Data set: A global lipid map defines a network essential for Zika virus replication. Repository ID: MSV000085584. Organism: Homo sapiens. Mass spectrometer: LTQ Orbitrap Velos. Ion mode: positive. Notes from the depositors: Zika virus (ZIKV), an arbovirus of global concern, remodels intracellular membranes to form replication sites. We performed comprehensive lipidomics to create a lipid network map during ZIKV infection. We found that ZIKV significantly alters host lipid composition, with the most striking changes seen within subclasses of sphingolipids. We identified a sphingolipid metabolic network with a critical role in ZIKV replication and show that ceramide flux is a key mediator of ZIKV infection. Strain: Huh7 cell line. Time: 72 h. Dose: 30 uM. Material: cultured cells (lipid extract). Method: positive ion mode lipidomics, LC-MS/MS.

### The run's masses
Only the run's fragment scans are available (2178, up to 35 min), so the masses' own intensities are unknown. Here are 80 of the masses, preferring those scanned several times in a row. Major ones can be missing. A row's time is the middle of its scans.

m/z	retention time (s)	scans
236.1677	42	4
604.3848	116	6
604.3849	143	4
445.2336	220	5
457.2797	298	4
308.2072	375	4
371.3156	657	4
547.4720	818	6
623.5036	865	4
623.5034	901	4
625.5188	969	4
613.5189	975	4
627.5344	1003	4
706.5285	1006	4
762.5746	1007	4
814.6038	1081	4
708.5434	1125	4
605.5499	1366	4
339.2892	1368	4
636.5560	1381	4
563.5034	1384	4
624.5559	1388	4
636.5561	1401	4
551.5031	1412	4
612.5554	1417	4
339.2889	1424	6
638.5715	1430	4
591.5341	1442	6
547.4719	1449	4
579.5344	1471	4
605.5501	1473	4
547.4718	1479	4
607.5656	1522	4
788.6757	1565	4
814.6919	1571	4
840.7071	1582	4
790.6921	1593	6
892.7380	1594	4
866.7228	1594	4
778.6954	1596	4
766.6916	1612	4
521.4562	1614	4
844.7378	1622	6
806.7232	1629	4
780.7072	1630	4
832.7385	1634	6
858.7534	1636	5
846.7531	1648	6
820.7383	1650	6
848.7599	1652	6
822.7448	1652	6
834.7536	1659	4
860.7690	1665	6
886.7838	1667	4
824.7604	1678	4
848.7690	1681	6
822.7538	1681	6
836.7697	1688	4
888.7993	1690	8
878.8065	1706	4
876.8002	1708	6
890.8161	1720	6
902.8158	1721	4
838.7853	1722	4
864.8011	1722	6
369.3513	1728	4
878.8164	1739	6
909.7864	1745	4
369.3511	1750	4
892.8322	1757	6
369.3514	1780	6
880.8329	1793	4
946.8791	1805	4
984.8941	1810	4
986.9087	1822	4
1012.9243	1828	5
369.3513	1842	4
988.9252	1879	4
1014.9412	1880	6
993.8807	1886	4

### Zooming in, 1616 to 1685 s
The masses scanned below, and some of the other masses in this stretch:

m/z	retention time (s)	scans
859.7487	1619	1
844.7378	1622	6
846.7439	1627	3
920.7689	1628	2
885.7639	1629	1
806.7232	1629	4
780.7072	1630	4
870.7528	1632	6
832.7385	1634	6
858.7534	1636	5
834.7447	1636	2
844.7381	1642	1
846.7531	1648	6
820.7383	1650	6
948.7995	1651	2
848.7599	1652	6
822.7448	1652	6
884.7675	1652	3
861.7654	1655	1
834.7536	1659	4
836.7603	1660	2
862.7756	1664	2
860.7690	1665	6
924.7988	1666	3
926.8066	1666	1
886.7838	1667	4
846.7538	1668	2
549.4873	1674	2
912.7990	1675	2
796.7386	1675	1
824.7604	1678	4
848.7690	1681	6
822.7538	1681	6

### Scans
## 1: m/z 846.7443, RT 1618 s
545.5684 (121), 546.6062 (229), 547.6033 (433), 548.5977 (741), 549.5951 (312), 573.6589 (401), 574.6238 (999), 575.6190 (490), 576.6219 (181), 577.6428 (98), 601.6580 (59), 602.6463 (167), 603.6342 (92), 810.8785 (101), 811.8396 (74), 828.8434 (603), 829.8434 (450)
Best ion formula, uncertain: C53H98NO6+. What was isolated is the M+2 isotope of that ion.

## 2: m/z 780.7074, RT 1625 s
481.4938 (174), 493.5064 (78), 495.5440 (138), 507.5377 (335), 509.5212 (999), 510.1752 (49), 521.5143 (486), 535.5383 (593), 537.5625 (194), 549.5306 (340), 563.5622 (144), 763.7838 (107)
The ion is C48H94NO6+. This scan alone may not settle the call.

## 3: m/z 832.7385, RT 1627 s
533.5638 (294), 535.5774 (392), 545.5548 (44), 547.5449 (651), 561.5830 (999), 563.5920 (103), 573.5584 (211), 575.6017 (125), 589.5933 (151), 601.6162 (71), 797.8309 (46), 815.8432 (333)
Best ion formula, uncertain: C52H98NO6+. Estimated probability 0.80. Likely class: Glycerolipids.
Fragment ions: m/z 533.5638 C37H73O+ | m/z 547.5449 C37H71O2+ | m/z 589.5933 C40H77O2+

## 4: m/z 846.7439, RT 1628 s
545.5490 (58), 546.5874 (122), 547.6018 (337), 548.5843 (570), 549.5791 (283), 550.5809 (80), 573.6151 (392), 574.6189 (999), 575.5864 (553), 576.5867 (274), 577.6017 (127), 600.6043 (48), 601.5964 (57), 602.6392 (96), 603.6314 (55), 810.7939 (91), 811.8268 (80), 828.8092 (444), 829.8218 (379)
Best ion formula, uncertain: C53H98NO6+. What was isolated is the M+2 isotope of that ion.

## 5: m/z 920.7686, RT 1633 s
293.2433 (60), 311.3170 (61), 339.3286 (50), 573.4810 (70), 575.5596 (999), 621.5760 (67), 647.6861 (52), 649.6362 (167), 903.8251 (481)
Best ion formula, uncertain: C59H102NO6+.

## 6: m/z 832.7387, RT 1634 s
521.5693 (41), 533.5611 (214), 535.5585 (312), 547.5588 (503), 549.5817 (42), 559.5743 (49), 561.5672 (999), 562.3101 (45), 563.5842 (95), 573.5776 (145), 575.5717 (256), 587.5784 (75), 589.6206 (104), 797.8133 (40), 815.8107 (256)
Best ion formula, uncertain: C52H98NO6+.

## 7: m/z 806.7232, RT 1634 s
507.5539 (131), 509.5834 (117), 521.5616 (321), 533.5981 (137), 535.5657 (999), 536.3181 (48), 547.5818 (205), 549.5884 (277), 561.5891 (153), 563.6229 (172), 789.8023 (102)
The ion is C50H96NO6+. This scan alone may not settle the call.

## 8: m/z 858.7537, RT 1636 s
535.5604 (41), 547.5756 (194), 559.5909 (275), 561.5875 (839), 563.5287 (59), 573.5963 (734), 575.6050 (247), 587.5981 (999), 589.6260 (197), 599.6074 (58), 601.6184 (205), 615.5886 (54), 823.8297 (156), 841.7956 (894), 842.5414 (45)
Best ion formula, uncertain: C54H100NO6+.

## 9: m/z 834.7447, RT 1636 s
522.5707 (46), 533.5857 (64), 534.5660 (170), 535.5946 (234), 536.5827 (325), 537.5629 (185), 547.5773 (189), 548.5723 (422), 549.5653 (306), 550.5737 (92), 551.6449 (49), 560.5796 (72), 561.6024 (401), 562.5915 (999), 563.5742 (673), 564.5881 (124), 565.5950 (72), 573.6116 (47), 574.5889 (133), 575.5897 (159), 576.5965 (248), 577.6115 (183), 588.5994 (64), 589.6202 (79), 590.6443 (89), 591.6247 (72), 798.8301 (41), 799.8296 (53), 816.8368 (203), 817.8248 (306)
Best ion formula, uncertain: C52H98NO6+. What was isolated is the M+2 isotope of that ion.

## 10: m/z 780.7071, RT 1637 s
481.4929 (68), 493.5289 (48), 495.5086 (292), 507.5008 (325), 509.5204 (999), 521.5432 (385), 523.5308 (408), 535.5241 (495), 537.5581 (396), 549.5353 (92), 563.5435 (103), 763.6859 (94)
The ion is C48H94NO6+. This scan alone may not settle the call.

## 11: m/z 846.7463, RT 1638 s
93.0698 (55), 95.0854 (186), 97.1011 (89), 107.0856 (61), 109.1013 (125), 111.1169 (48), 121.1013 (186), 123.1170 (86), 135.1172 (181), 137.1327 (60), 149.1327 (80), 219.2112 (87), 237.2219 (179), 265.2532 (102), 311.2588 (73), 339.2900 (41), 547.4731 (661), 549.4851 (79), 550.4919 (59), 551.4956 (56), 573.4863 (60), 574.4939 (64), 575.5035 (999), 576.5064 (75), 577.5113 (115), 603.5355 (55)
Small ions: 149.1327 C11H17+, 137.1327 C10H17+, 135.1172 C10H15+, 123.1170 C9H15+, 121.1013 C9H13+, 109.1013 C8H13+, 107.0856 C8H11+, 97.1011 C7H13+, 95.0854 C7H11+, 93.0698 C7H9+.

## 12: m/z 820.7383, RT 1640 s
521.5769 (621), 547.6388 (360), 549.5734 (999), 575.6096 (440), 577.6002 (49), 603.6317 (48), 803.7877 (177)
The ion is C51H98NO6+. This scan alone may not settle the call.

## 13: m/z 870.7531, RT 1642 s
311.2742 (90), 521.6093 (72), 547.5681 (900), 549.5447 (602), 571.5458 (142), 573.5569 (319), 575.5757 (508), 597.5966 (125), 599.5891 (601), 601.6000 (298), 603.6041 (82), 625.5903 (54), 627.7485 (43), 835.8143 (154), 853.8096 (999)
Best ion formula, uncertain: C55H100NO6+.

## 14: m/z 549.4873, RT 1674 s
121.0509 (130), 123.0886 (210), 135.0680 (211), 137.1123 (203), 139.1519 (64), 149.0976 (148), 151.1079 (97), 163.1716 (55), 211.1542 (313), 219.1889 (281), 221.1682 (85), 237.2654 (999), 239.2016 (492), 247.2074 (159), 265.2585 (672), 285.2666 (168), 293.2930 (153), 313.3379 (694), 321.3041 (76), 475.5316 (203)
Best ion formula, uncertain: C35H65O4+. This scan alone may not settle the call. Some main peaks are unassigned, so the spectrum may be mixed.

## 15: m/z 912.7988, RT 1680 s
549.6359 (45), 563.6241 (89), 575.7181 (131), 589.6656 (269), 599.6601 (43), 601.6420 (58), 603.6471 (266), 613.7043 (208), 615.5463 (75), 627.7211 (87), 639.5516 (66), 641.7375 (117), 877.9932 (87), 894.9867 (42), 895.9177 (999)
Best ion formula, uncertain: C58H106NO6+.

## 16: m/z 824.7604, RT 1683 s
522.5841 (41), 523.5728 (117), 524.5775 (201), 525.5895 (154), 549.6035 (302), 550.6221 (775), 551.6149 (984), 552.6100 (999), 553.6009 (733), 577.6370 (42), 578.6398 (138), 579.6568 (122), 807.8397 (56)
The ion is C51H100NO6+. What was isolated is the M+2 isotope of that ion.

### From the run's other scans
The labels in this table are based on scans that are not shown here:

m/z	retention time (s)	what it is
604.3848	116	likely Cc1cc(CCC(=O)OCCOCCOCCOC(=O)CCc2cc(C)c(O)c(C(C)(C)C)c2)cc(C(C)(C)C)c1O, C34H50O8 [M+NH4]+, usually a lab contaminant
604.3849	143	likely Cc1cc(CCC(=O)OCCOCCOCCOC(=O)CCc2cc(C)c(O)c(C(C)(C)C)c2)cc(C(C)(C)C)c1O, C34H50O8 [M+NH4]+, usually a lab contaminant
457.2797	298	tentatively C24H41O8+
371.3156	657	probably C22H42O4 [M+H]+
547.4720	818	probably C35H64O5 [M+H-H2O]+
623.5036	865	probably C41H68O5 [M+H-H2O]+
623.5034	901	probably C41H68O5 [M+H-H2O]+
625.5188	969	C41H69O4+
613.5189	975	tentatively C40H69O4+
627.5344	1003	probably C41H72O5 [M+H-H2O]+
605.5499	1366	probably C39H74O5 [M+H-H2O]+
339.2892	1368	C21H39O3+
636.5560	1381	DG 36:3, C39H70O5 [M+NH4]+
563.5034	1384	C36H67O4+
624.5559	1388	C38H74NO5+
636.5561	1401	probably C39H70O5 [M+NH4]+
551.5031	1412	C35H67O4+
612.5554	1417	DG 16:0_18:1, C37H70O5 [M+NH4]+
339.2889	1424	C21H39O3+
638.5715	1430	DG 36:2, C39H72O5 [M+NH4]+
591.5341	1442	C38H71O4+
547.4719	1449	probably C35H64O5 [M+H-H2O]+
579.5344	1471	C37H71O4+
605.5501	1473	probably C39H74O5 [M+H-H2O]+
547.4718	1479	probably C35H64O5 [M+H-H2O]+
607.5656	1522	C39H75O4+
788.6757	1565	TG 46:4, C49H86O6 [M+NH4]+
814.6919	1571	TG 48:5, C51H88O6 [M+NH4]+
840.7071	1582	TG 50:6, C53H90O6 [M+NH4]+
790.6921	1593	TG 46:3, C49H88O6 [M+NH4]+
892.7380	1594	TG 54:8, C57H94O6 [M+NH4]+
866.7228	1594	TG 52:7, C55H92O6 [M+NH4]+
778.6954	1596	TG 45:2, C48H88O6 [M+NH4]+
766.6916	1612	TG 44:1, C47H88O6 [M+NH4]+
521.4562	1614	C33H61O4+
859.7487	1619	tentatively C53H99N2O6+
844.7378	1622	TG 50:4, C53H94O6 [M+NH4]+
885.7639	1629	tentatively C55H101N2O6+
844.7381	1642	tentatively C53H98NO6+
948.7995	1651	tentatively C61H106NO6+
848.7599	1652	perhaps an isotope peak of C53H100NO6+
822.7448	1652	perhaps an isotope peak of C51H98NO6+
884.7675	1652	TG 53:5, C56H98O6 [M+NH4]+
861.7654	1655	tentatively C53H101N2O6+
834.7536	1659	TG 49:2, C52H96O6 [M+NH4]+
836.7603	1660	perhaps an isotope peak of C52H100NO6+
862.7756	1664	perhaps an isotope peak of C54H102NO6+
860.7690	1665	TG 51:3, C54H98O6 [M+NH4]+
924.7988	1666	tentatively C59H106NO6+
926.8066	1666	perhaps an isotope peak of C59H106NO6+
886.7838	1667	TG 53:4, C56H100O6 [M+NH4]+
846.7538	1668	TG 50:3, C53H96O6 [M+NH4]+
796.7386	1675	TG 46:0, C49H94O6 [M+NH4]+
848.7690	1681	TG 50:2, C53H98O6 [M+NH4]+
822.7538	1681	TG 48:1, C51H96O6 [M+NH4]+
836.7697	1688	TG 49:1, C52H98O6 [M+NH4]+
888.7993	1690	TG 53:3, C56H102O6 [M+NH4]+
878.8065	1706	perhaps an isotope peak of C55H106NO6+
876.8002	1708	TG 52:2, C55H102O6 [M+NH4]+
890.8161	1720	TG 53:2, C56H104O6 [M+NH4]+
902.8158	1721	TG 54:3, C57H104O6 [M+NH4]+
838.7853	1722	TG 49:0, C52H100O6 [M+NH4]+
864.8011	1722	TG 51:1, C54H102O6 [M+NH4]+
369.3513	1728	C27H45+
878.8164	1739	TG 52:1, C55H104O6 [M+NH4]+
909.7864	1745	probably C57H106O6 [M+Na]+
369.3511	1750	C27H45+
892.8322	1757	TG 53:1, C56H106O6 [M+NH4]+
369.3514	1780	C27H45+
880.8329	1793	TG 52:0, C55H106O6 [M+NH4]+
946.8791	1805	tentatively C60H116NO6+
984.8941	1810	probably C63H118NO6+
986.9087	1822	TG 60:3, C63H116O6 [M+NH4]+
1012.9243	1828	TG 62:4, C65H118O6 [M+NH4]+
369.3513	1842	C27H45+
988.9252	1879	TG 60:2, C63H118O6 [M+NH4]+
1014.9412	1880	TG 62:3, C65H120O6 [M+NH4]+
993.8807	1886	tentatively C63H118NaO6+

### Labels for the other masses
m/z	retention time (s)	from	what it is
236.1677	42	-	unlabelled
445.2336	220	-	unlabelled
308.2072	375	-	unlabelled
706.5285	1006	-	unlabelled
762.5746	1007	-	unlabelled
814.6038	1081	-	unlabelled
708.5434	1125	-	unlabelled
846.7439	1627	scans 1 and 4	perhaps an isotope peak of C53H98NO6+
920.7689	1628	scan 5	tentatively C59H102NO6+
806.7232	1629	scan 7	probably C50H96NO6+
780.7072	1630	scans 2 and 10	probably C48H94NO6+
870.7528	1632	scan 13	tentatively C55H100NO6+
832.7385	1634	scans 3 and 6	tentatively C52H98NO6+
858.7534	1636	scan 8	tentatively C54H100NO6+
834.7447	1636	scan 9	perhaps an isotope peak of C52H98NO6+
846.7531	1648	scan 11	unlabelled
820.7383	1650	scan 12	probably C51H98NO6+
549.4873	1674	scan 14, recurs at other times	tentatively C35H65O4+ (the spectrum may be mixed) (perhaps background, or a peak's tail)
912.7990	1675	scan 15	tentatively C58H106NO6+
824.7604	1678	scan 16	perhaps an isotope peak of C51H100NO6+